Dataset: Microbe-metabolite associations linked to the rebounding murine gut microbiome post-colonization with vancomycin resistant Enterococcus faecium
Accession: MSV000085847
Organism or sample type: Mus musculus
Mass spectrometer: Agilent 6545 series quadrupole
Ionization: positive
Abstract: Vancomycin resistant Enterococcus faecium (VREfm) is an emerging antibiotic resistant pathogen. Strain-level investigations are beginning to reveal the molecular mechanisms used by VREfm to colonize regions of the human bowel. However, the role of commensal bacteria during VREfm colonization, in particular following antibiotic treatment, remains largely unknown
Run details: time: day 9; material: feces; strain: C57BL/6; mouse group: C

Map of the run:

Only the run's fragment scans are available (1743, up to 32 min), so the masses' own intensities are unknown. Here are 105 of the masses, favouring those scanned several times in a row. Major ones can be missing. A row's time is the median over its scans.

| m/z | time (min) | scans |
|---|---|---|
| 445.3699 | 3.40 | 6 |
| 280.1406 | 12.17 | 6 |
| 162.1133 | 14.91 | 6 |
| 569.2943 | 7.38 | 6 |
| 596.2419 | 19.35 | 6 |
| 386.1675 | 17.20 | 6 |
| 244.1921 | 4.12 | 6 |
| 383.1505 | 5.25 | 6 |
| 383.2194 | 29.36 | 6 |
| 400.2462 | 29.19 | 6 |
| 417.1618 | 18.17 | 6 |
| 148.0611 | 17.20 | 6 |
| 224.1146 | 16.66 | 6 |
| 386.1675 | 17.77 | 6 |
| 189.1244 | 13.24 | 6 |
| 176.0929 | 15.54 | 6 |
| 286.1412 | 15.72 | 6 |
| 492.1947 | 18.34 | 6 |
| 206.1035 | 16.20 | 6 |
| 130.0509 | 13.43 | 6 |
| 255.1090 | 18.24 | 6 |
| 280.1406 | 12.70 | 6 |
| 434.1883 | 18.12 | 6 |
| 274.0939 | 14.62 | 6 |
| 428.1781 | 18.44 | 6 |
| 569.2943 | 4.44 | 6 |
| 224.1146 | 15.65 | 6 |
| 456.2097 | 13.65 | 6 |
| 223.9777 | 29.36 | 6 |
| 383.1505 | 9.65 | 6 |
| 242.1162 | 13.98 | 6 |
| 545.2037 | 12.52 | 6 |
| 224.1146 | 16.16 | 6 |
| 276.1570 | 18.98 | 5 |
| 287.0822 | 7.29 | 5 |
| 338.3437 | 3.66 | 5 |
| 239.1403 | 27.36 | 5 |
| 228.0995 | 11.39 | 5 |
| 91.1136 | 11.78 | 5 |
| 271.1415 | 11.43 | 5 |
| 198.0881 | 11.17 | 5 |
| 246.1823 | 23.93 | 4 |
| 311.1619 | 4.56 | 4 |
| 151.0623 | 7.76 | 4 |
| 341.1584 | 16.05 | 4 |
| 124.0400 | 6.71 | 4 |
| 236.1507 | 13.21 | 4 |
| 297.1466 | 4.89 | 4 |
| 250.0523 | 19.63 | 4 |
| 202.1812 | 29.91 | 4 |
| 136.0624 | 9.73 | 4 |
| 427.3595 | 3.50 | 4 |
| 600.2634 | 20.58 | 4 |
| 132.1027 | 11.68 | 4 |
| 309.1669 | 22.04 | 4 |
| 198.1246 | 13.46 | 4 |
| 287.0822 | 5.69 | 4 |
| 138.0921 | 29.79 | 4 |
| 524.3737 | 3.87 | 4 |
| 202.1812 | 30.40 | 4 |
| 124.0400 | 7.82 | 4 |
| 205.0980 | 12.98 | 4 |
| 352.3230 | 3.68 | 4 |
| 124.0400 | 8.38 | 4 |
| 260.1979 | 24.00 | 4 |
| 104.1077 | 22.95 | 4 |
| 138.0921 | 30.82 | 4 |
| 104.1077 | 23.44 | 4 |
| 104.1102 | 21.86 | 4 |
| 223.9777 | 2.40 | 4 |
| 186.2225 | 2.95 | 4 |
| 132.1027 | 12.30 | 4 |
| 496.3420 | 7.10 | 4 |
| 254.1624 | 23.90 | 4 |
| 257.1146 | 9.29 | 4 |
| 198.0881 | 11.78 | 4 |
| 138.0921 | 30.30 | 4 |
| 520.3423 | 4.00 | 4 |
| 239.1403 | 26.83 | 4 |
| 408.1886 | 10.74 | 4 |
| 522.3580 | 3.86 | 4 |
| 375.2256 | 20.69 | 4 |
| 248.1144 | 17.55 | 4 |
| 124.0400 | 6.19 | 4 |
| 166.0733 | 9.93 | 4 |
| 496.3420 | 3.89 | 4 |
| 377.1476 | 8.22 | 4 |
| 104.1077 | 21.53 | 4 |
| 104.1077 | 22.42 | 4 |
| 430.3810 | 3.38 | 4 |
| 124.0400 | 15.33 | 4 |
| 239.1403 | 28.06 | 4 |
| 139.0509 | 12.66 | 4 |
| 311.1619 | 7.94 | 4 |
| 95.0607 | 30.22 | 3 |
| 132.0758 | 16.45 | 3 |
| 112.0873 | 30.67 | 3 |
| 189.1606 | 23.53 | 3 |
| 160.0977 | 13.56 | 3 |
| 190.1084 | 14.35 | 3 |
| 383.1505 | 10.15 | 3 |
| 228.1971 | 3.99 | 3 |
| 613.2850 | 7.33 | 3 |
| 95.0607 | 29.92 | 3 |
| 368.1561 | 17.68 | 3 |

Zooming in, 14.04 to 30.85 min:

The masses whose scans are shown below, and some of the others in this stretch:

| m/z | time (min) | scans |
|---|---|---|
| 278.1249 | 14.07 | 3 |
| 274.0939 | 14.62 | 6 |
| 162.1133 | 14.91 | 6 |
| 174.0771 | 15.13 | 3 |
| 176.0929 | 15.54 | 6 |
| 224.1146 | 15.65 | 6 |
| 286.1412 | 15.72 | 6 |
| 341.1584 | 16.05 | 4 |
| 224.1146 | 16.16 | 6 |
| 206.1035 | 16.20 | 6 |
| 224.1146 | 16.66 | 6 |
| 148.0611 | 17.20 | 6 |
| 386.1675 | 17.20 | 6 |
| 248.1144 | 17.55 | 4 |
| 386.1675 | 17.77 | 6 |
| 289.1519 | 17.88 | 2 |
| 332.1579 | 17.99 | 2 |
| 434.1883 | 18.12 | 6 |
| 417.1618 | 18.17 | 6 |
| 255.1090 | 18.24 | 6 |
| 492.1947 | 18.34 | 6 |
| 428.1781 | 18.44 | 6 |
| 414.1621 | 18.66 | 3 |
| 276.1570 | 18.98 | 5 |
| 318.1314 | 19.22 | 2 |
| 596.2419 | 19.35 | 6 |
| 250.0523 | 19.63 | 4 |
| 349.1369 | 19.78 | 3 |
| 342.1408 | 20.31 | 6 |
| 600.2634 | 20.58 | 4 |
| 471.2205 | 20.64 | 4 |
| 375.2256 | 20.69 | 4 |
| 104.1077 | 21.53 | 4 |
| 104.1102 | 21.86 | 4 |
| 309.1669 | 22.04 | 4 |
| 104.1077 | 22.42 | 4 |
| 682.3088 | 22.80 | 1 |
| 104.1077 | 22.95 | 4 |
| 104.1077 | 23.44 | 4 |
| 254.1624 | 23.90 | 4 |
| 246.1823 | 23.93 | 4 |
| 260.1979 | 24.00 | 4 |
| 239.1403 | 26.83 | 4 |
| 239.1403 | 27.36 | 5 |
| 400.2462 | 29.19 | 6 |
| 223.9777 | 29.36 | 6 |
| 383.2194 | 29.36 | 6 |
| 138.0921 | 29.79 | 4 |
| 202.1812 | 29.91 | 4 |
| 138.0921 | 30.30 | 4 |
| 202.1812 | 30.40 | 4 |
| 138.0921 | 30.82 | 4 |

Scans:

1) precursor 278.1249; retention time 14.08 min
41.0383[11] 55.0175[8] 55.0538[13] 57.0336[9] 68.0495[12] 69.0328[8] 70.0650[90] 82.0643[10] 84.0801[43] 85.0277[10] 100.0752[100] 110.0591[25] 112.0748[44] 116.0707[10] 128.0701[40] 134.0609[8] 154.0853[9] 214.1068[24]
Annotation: Ion C11H20NO7+, likely [M+H]+ of C11H19NO7; structure open. Estimated probability 0.99. Class: Carboxylic acids and derivatives.
Peaks:
  m/z 214.1068 C10H16NO4+ (CH2O2 + H2O lost)
  m/z 154.0853 C8H12NO2+ (C3H8O5 lost)
  m/z 128.0701 C6H10NO2+ (C5H10O5 lost)
  m/z 116.0707 C5H10NO2+ (C6H10O5 lost)
  m/z 112.0748 C6H10NO+ (C5H10O6 lost)
  m/z 110.0591 C6H8NO+ (C5H12O6 lost)
  m/z 100.0752 C5H10NO+ (C6H10O6 lost)
  m/z 85.0277 C4H5O2+ (C7H15NO5 lost)
  m/z 84.0801 C5H10N+ (C6H10O7 lost)
  m/z 82.0643 C5H8N+ (C6H12O7 lost)
  m/z 70.0650 C4H8N+
  m/z 69.0328 C4H5O+
  m/z 68.0495 C4H6N+
  m/z 57.0336 C3H5O+
  m/z 55.0538 C4H7+
  m/z 55.0175 C3H3O+
  m/z 41.0383 C3H5+
Possible structures for C11H19NO7 [M+H]+ (probability):
  O=C(CN1CCCC1C(=O)O)C(O)C(O)C(O)CO (0.18)
  O=C(O)C1CCCN1CC1(O)OCC(O)C(O)C1O (0.13)
  N-(1-Deoxy-1-fructosyl)proline, O=C(O)C1CCCN1CC1(O)OC(CO)C(O)C1O (0.08)
  O=C(O)C1CCCN1C1C(O)OC(CO)C(O)C1O (0.03)
  other (0.58)

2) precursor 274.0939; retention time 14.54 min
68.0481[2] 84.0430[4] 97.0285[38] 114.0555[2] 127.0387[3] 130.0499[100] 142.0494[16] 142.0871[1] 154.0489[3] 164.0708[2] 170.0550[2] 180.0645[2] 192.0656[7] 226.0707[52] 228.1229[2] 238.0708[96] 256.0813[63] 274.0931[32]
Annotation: The ion is C11H16NO7+. Estimated probability 0.99. Class: Carboxylic acids and derivatives.
Peaks:
  m/z 274.0931 C11H16NO7+ precursor
  m/z 256.0813 C11H14NO6+ (H2O lost)
  m/z 238.0708 C11H12NO5+ (2 H2O lost)
  m/z 226.0707 C10H12NO5+ (CH4O2 lost)
  m/z 192.0656 C10H10NO3+
  m/z 142.0494 C6H8NO3+ (C5H8O4 lost)
  m/z 130.0499 C5H8NO3+ (C6H8O4 lost)
  m/z 97.0285 C5H5O2+ (C6H11NO5 lost)
Possible structures for C11H17NO8 [M+H-H2O]+ (probability):
  N-Fructosyl pyroglutamate, O=C(O)C1CCC(=O)N1CC1(O)OC(CO)C(O)C1O (0.12)
  O=C(O)C1CCC(=O)N1CC1(O)OCC(O)C(O)C1O (0.07)
  O=C(CN1C(=O)CCC1C(=O)O)C(O)C(O)C(O)CO (0.04)
  other (0.77)

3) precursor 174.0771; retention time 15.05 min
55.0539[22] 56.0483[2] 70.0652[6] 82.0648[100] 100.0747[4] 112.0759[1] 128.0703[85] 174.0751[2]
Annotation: Ion C7H12NO4+, likely [M+H]+ of C7H11NO4; structure open. Estimated probability 0.87. Class: Carboxylic acids and derivatives.
Peaks:
  m/z 174.0751 C7H12NO4+ precursor
  m/z 128.0703 C6H10NO2+ (CH2O2 lost)
  m/z 100.0747 C5H10NO+ (C2H2O3 lost)
  m/z 82.0648 C5H8N+ (C2H4O4 lost)
  m/z 70.0652 C4H8N+ (C3H4O4 lost)
  m/z 55.0539 C4H7+ (C3H5NO4 lost)

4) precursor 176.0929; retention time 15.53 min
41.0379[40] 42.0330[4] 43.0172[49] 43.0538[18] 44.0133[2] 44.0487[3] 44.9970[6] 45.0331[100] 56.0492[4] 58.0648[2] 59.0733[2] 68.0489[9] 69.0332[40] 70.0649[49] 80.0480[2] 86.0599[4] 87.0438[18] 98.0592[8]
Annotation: Ion C7H14NO4+, likely [M+H]+ of C7H13NO4; structure open. Estimated probability 0.99.
Peaks:
  m/z 98.0592 C5H8NO+ (C2H6O3 lost)
  m/z 87.0438 C4H7O2+ (C3H7NO2 lost)
  m/z 86.0599 C4H8NO+ (C3H6O3 lost)
  m/z 70.0649 C4H8N+ (C3H6O4 lost)
  m/z 69.0332 C4H5O+ (C3H9NO3 lost)
  m/z 68.0489 C4H6N+ (C3H8O4 lost)
  m/z 56.0492 C3H6N+ (C4H8O4 lost)
  m/z 45.0331 C2H5O+ (C5H9NO3 lost)
  m/z 44.9970 CHO2+ (C6H13NO2 lost)
  m/z 43.0538 C3H7+ (C4H7NO4 lost)
  m/z 43.0172 C2H3O+ (C5H11NO3 lost)
  m/z 41.0379 C3H5+ (C4H9NO4 lost)
Possible structures for C7H13NO4 [M+H]+ (probability):
  Spermidic acid, O=C(O)CCCNCCC(=O)O (0.22)
  4-[(2-methoxyacetyl)amino]butanoic acid, COCC(=O)NCCCC(=O)O (0.03)
  other (0.75)

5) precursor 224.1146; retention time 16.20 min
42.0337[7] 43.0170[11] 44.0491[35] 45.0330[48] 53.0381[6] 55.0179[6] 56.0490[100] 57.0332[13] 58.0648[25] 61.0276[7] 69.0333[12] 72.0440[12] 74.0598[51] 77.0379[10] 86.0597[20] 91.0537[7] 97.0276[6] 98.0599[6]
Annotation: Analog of Miglitol (OCCN1CC(O)C(O)C(O)C1CO); mass difference +15.9949, +O. Formula C8H17NO6, [M+H]+. The link is tentative.
Peaks:
  m/z 98.0599 C5H8NO+
  m/z 86.0597 C4H8NO+ (C4H10O5 lost)
  m/z 74.0598 C3H8NO+ (C5H10O5 lost)
  m/z 72.0440 C3H6NO+ (C5H12O5 lost)
  m/z 69.0333 C4H5O+
  m/z 61.0276 C2H5O2+ (C6H13NO4 lost)
  m/z 58.0648 C3H8N+ (C5H10O6 lost)
  m/z 57.0332 C3H5O+ (C5H13NO5 lost)
  m/z 56.0490 C3H6N+ (C5H12O6 lost)
  m/z 55.0179 C3H3O+
  m/z 53.0381 C4H5+
  m/z 45.0330 C2H5O+ (C6H13NO5 lost)
  m/z 44.0491 C2H6N+ (C6H12O6 lost)
  m/z 43.0170 C2H3O+ (C6H15NO5 lost)
  m/z 42.0337 C2H4N+ (C6H14O6 lost)

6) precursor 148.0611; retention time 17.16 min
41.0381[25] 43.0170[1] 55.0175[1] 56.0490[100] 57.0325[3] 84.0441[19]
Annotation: The ion is C5H10NO4+. Estimated probability 1.00. Class: Carboxylic acids and derivatives.
Peaks:
  m/z 84.0441 C4H6NO+ (CH2O2 + H2O lost)
  m/z 56.0490 C3H6N+ (C2H4O4 lost)
  m/z 41.0381 C3H5+ (C2H5NO4 lost)

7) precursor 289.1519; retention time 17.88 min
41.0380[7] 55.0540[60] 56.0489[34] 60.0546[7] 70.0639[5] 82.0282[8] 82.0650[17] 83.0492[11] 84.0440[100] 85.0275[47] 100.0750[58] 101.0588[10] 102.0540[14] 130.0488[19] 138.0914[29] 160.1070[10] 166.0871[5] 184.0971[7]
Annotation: Ion C11H21N4O5+, likely [M+H]+ of C11H20N4O5; structure open. Estimated probability 0.98. Class: Carboxylic acids and derivatives.
Peaks:
  m/z 184.0971 C9H14NO3+ (C2H7N3O2 lost)
  m/z 160.1070 C6H14N3O2+ (C5H7NO3 lost)
  m/z 138.0914 C8H12NO+ (C3H9N3O4 lost)
  m/z 130.0488 C5H8NO3+ (C6H13N3O2 lost)
  m/z 102.0540 C4H8NO2+ (C7H13N3O3 lost)
  m/z 101.0588 C5H9O2+ (C6H12N4O3 lost)
  m/z 100.0750 C5H10NO+ (C6H11N3O4 lost)
  m/z 85.0275 C4H5O2+
  m/z 84.0440 C4H6NO+
  m/z 83.0492 C5H7O+
  m/z 82.0650 C5H8N+
  m/z 82.0282 C4H4NO+
  m/z 56.0489 C3H6N+
  m/z 55.0540 C4H7+
  m/z 41.0380 C3H5+
Possible structures for C11H20N4O5 [M+H]+ (probability):
  N=C(N)NCCCCC(=O)NC(CCC(=O)O)C(=O)O (in silico) (0.22)
  other (0.78)

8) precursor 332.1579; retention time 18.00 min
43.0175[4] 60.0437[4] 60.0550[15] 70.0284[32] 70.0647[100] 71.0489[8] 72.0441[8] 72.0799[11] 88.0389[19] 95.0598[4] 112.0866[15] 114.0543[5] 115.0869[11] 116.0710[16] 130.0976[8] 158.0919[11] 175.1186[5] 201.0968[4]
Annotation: Ion C12H22N5O6+, likely [M+H]+ of C12H21N5O6; structure open. Estimated probability 0.97.
Peaks:
  m/z 201.0968 C7H13N4O3+ (C5H9NO3 lost)
  m/z 175.1186 C6H15N4O2+ (C6H7NO4 lost)
  m/z 158.0919 C6H12N3O2+ (C6H10N2O4 lost)
  m/z 130.0976 C5H12N3O+
  m/z 116.0710 C5H10NO2+
  m/z 115.0869 C5H11N2O+
  m/z 114.0543 C5H8NO2+
  m/z 112.0866 C5H10N3+
  m/z 95.0598 C5H7N2+
  m/z 88.0389 C3H6NO2+
  m/z 72.0799 C4H10N+
  m/z 72.0441 C3H6NO+
  m/z 71.0489 C4H7O+
  m/z 70.0647 C4H8N+
  m/z 70.0284 C3H4NO+
  m/z 43.0175 C2H3O+

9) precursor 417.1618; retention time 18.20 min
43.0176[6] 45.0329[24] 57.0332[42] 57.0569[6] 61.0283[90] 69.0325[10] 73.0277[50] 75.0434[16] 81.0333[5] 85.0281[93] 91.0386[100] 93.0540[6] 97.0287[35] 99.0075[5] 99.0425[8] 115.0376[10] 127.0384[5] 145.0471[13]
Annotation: Ion C15H29O13+, likely [M+H]+ of C15H28O13; structure open. Estimated probability 0.96. Class: Glycerolipids.
Peaks:
  m/z 127.0384 C6H7O3+
  m/z 99.0075 C4H3O3+
  m/z 97.0287 C5H5O2+
  m/z 93.0540 C3H9O3+
  m/z 91.0386 C3H7O3+
  m/z 85.0281 C4H5O2+
  m/z 81.0333 C5H5O+
  m/z 75.0434 C3H7O2+
  m/z 73.0277 C3H5O2+
  m/z 69.0325 C4H5O+
  m/z 61.0283 C2H5O2+
  m/z 57.0332 C3H5O+
  m/z 45.0329 C2H5O+
  m/z 43.0176 C2H3O+

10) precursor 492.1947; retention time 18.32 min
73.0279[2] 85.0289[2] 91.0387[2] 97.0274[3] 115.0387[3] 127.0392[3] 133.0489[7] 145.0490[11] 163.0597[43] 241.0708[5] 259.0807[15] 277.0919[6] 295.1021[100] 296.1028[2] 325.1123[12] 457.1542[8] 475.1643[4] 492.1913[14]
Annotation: Ion C17H34NO15+, likely [M+NH4]+ of C17H30O15; structure open. Estimated probability 0.98. Class: Organooxygen compounds.
Peaks:
  m/z 492.1913 C17H34NO15+ precursor
  m/z 457.1542 C17H29O14+ (H2O + NH3 lost)
  m/z 325.1123 C12H21O10+ (C5H13NO5 lost)
  m/z 295.1021 C11H19O9+ (C6H15NO6 lost)
  m/z 259.0807 C11H15O7+
  m/z 241.0708 C11H13O6+
  m/z 163.0597 C6H11O5+
  m/z 145.0490 C6H9O4+
  m/z 133.0489 C5H9O4+
Possible structures for C17H30O15 [M+NH4]+ (probability):
  OCC1OC(O)C(OC2OC(COC3OCC(O)C(O)C3O)C(O)C(O)C2O)C(O)C1O (0.08)
  OCC1OC(OC2C(COC3OCC(O)C(O)C3O)OC(O)C(O)C2O)C(O)C(O)C1O (0.04)
  other (0.88)

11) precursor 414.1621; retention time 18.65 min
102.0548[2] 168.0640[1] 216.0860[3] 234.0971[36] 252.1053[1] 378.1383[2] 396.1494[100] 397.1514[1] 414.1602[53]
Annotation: Ion C15H28NO12+, likely [M+H]+ of C15H27NO12; structure open. Estimated probability 0.96.
Peaks:
  m/z 414.1602 C15H28NO12+ precursor
  m/z 396.1494 C15H26NO11+ (H2O lost)
  m/z 234.0971 C9H16NO6+ (C6H12O6 lost)

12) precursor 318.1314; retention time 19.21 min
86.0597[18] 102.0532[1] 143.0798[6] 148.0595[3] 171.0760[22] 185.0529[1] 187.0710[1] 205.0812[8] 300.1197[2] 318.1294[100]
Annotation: Ion C12H20N3O7+, likely [M+H]+ of C12H19N3O7; structure open. Estimated probability 0.98. Class: Carboxylic acids and derivatives.
Peaks:
  m/z 318.1294 C12H20N3O7+ precursor
  m/z 205.0812 C7H13N2O5+ (C5H7NO2 lost)
  m/z 187.0710 C7H11N2O4+ (C5H9NO3 lost)
  m/z 171.0760 C7H11N2O3+ (C5H9NO4 lost)
  m/z 148.0595 C5H10NO4+ (C7H10N2O3 lost)
  m/z 86.0597 C4H8NO+
Possible structures for C12H19N3O7 [M+H]+ (probability):
  O=C(O)CCC(NC(=O)CNC(=O)C1CC(O)CN1)C(=O)O (in silico) (0.22)
  other (0.78)

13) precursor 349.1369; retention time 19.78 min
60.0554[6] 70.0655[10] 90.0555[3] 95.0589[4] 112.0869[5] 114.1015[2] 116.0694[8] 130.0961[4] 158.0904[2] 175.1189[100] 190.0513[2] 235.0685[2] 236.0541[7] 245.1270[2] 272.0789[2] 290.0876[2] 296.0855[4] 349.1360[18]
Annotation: Ion C12H21N4O8+, likely [M+H]+ of C12H20N4O8; structure open. Estimated probability 0.97. Class: Carboxylic acids and derivatives.
Peaks:
  m/z 349.1360 C12H21N4O8+ precursor
  m/z 236.0541 C11H10NO5+
  m/z 175.1189 C6H15N4O2+ (C6H6O6 lost)
  m/z 112.0869 C5H10N3+
  m/z 70.0655 C4H8N+
Possible structures for C12H20N4O8 [M+H]+ (probability):
  N=C(N)NCCCC(NC(=O)C(O)(CC(=O)O)CC(=O)O)C(=O)O (0.17)
  NC(N)=NCCCC(N)C(=O)OC(=O)CC(O)(CC(=O)O)C(=O)O (0.04)
  N2-(2-Carboxymethyl-2-hydroxysuccinoyl)arginine, COC(=O)C(O)(CC(=O)O)C(=O)NC(CCCNC(=N)N)C(=O)O (0.03)
  other (0.76)

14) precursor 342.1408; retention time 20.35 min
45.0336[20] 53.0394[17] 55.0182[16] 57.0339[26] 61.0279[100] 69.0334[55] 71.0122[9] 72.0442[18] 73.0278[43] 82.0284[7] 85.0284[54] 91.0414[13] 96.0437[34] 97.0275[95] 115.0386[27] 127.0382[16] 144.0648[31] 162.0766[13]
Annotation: Ion C12H24NO10+, likely [M+H]+ of C12H23NO10; structure open. Estimated probability 0.97.
Peaks:
  m/z 162.0766 C6H12NO4+ (C6H12O6 lost)
  m/z 144.0648 C6H10NO3+ (C6H14O7 lost)
  m/z 127.0382 C6H7O3+
  m/z 115.0386 C5H7O3+
  m/z 97.0275 C5H5O2+
  m/z 96.0437 C5H6NO+
  m/z 91.0414 C6H5N+•
  m/z 85.0284 C4H5O2+
  m/z 82.0284 C4H4NO+
  m/z 73.0278 C3H5O2+
  m/z 72.0442 C3H6NO+
  m/z 71.0122 C3H3O2+
  m/z 69.0334 C4H5O+
  m/z 61.0279 C2H5O2+
  m/z 57.0339 C3H5O+
  m/z 55.0182 C3H3O+
  m/z 53.0394 C4H5+
  m/z 45.0336 C2H5O+
Possible structures for C12H23NO10 [M+H]+ (probability):
  Trehalosamine, NC1C(OC2OC(CO)C(O)C(O)C2O)OC(CO)C(O)C1O (0.08)
  3-trehalosamine, NC1C(O)C(CO)OC(OC2OC(CO)C(O)C(O)C2O)C1O (0.05)
  NC1C(OC2(CO)OC(CO)C(O)C2O)OC(CO)C(O)C1O (0.05)
  NCC1(OC2OC(CO)C(O)C(O)C2O)OC(CO)C(O)C1O (0.05)
  other (0.77)

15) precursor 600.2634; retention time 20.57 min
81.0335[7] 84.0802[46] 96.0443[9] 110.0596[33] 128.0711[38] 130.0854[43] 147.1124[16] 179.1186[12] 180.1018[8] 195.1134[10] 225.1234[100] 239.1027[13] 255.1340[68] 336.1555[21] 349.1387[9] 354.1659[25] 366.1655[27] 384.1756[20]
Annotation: Ion C23H42N3O15+, likely [M+H]+ of C23H41N3O15; structure open. This scan alone may not settle the call. Estimated probability 0.76.
Peaks:
  m/z 354.1659 C18H26O7+•
  m/z 255.1340 C12H19N2O4+
  m/z 239.1027 C11H15N2O4+
  m/z 225.1234 C11H17N2O3+
  m/z 180.1018 C10H14NO2+
  m/z 147.1124 C6H15N2O2+
  m/z 130.0854 C6H12NO2+
  m/z 128.0711 C6H10NO2+
  m/z 110.0596 C6H8NO+
  m/z 96.0443 C5H6NO+
  m/z 84.0802 C5H10N+
  m/z 81.0335 C5H5O+

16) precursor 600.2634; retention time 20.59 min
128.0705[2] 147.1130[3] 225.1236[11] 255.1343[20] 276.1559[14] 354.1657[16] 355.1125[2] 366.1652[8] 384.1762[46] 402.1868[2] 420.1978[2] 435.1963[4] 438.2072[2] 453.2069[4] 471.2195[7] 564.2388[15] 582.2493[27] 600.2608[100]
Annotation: Ion C23H42N3O15+, likely [M+H]+ of C23H41N3O15; structure open. Estimated probability 0.82.
Peaks:
  m/z 600.2608 C23H42N3O15+ precursor
  m/z 582.2493 C23H40N3O14+ (H2O lost)
  m/z 564.2388 C23H38N3O13+ (2 H2O lost)
  m/z 471.2195 C21H33N3O9+•
  m/z 453.2069 C18H33N2O11+ (C5H9NO4 lost)
  m/z 438.2072 C17H32N3O10+ (C6H10O5 lost)
  m/z 435.1963 C18H31N2O10+ (C5H11NO5 lost)
  m/z 402.1868 C17H28N3O8+ (C6H14O7 lost)
  m/z 384.1762 C19H28O8+•
  m/z 354.1657 C18H26O7+•
  m/z 225.1236 C11H17N2O3+
  m/z 147.1130 C6H15N2O2+
  m/z 128.0705 C6H10NO2+

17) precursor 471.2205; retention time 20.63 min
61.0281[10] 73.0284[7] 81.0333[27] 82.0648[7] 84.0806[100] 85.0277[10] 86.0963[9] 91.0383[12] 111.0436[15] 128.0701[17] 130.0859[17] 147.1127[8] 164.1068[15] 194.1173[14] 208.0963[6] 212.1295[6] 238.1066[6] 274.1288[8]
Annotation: Ion formula probably C18H35N2O12+. Estimated probability 0.69.
Peaks:
  m/z 274.1288 C12H20NO6+ (C6H15NO6 lost)
  m/z 238.1066 C12H16NO4+
  m/z 208.0963 C11H14NO3+
  m/z 194.1173 C11H16NO2+
  m/z 164.1068 C10H14NO+
  m/z 147.1127 C6H15N2O2+
  m/z 130.0859 C6H12NO2+
  m/z 128.0701 C6H10NO2+
  m/z 111.0436 C6H7O2+
  m/z 91.0383 C3H7O3+
  m/z 86.0963 C5H12N+
  m/z 85.0277 C4H5O2+
  m/z 84.0806 C5H10N+
  m/z 82.0648 C5H8N+
  m/z 81.0333 C5H5O+
  m/z 73.0284 C3H5O2+
  m/z 61.0281 C2H5O2+
Possible structures for C18H34N2O12 [M+H]+ (probability):
  NC(CCCCNCC(=O)C(O)C(OC1OC(CO)C(O)C(O)C1O)C(O)CO)C(=O)O (0.18)
  NC(CCCCNCC1(O)OCC(O)C(OC2OC(CO)C(O)C(O)C2O)C1O)C(=O)O (0.05)
  O=C(O)C(CCCCNCC(=O)C(O)C(O)C(O)CO)NCC(=O)C(O)C(O)C(O)CO (0.03)
  other (0.74)

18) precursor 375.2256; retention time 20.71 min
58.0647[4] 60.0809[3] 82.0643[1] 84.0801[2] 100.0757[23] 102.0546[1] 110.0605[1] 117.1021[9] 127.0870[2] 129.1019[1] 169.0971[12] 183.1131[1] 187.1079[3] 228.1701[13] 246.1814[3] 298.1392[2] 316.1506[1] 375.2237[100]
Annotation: The ion is C16H31N4O6+. Estimated probability 0.93. Class: Carboxylic acids and derivatives.
Peaks:
  m/z 375.2237 C16H31N4O6+ precursor
  m/z 298.1392 C13H20N3O5+
  m/z 246.1814 C11H24N3O3+ (C5H7NO3 lost)
  m/z 228.1701 C11H22N3O2+ (C5H9NO4 lost)
  m/z 187.1079 C8H15N2O3+ (C8H16N2O3 lost)
  m/z 169.0971 C8H13N2O2+
  m/z 127.0870 C6H11N2O+
  m/z 117.1021 C5H13N2O+
  m/z 110.0605 C6H8NO+
  m/z 100.0757 C5H10NO+
  m/z 84.0801 C5H10N+
  m/z 82.0643 C5H8N+
  m/z 60.0809 C3H10N+
  m/z 58.0647 C3H8N+

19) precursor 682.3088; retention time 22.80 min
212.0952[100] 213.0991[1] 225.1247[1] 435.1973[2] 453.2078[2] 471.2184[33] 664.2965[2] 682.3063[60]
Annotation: Formula C33H38F3N9O4 ([M+H]+), rings plus double bonds: 18. No structure assigned.
Peaks:
  m/z 682.3063 C33H39F3N9O4+ precursor
  m/z 212.0952 C5H12F2N5O2+

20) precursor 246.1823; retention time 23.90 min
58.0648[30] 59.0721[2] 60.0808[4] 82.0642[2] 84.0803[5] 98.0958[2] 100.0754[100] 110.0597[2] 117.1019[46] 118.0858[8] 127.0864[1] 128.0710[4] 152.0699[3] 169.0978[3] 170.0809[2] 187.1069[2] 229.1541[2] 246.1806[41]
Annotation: Ion C11H24N3O3+, likely [M]+ of C11H24N3O3; structure open. Estimated probability 0.71. Class: Carboxylic acids and derivatives.
Peaks:
  m/z 246.1806 C11H24N3O3+ precursor
  m/z 128.0710 C6H10NO2+ (C5H14N2O lost)
  m/z 118.0858 C5H12NO2+ (C6H12N2O lost)
  m/z 117.1019 C5H13N2O+ (C6H11NO2 lost)
  m/z 100.0754 C5H10NO+ (C6H14N2O2 lost)
  m/z 84.0803 C5H10N+ (C6H14N2O3 lost)
  m/z 58.0648 C3H8N+ (C8H16N2O3 lost)
Possible structures for C11H24N3O3 [M]+ (probability):
  C[N+](C)(C)CC(=O)NCCCCC(N)C(=O)O (0.22)
  C[N+](C)(C)CC(=O)NC(CCCCN)C(=O)O (in silico) (0.12)
  other (0.66)

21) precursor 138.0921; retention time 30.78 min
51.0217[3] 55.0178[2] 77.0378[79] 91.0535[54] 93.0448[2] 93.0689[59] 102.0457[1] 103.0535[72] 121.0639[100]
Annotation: The ion is C8H12NO+. Estimated probability 1.00. Class: Benzene and substituted derivatives.
Peaks:
  m/z 121.0639 C8H9O+ (NH3 lost)
  m/z 103.0535 C8H7+ (H2O + NH3 lost)
  m/z 93.0689 C7H9+ (CH3NO lost)
  m/z 91.0535 C7H7+ (CH5NO lost)
  m/z 77.0378 C6H5+ (C2H7NO lost)

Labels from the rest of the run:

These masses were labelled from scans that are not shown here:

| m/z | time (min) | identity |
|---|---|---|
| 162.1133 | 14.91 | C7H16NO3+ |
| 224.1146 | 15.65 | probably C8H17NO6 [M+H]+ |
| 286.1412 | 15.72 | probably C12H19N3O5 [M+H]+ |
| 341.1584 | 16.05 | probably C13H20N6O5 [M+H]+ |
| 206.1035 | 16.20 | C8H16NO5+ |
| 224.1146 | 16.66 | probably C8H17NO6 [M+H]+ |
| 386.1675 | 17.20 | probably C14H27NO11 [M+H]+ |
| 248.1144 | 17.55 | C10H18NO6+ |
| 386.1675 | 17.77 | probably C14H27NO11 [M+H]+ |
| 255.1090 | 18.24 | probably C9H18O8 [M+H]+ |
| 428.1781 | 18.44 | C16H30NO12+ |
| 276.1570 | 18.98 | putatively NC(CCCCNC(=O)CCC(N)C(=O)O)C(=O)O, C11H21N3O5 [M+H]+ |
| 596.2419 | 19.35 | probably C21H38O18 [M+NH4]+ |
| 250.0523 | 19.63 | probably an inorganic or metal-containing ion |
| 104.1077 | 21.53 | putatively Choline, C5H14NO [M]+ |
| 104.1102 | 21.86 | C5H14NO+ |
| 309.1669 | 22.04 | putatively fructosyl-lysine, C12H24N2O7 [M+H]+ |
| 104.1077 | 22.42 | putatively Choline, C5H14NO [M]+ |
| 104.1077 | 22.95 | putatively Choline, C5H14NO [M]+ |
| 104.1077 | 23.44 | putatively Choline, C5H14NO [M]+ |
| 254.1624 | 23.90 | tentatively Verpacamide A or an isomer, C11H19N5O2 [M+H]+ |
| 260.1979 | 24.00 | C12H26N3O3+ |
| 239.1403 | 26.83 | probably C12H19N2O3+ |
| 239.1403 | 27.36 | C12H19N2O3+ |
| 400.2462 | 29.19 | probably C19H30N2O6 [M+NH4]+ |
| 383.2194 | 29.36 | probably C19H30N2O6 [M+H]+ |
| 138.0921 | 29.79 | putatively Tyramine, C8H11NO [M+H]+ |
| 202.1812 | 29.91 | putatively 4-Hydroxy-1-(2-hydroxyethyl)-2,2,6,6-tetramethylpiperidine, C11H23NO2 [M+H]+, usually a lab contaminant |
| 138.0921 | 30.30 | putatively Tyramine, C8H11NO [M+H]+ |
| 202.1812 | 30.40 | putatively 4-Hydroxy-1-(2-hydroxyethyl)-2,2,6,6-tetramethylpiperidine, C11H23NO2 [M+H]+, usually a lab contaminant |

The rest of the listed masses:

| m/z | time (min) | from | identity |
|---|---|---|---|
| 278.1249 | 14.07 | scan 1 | probably C11H19NO7 [M+H]+ |
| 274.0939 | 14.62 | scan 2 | C11H16NO7+ |
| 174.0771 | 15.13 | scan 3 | probably C7H11NO4 [M+H]+ |
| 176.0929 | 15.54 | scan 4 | probably C7H13NO4 [M+H]+ |
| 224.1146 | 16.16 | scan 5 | probably C8H17NO6 [M+H]+ |
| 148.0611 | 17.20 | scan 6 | C5H10NO4+ |
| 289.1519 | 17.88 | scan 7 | probably C11H20N4O5 [M+H]+ |
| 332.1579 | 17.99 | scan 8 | probably C12H21N5O6 [M+H]+ |
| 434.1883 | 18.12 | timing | probably [M+NH4]+ of the molecule that gives 417.1618 (C15H28O13) |
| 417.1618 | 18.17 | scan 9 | probably C15H28O13 [M+H]+ |
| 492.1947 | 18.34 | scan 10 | probably C17H30O15 [M+NH4]+ |
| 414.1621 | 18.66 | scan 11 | probably C15H27NO12 [M+H]+ |
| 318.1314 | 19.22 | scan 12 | probably C12H19N3O7 [M+H]+ |
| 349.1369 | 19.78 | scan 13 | probably C12H20N4O8 [M+H]+ |
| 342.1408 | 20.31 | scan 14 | probably C12H23NO10 [M+H]+ |
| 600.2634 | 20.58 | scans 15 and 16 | probably C23H41N3O15 [M+H]+ |
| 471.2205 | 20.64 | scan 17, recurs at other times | tentatively C18H35N2O12+ (perhaps background, or a peak's tail) |
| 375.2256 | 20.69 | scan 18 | C16H31N4O6+ |
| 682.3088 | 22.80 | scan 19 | probably C33H38F3N9O4 [M+H]+ |
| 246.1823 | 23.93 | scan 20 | probably C11H24N3O3 [M]+ |
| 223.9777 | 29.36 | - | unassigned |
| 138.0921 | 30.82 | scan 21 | C8H12NO+ |

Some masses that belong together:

- At 18.17 min, 2 masses probably come from one molecule, C15H28O13: 417.1618 [M+H]+ and 434.1883 [M+NH4]+.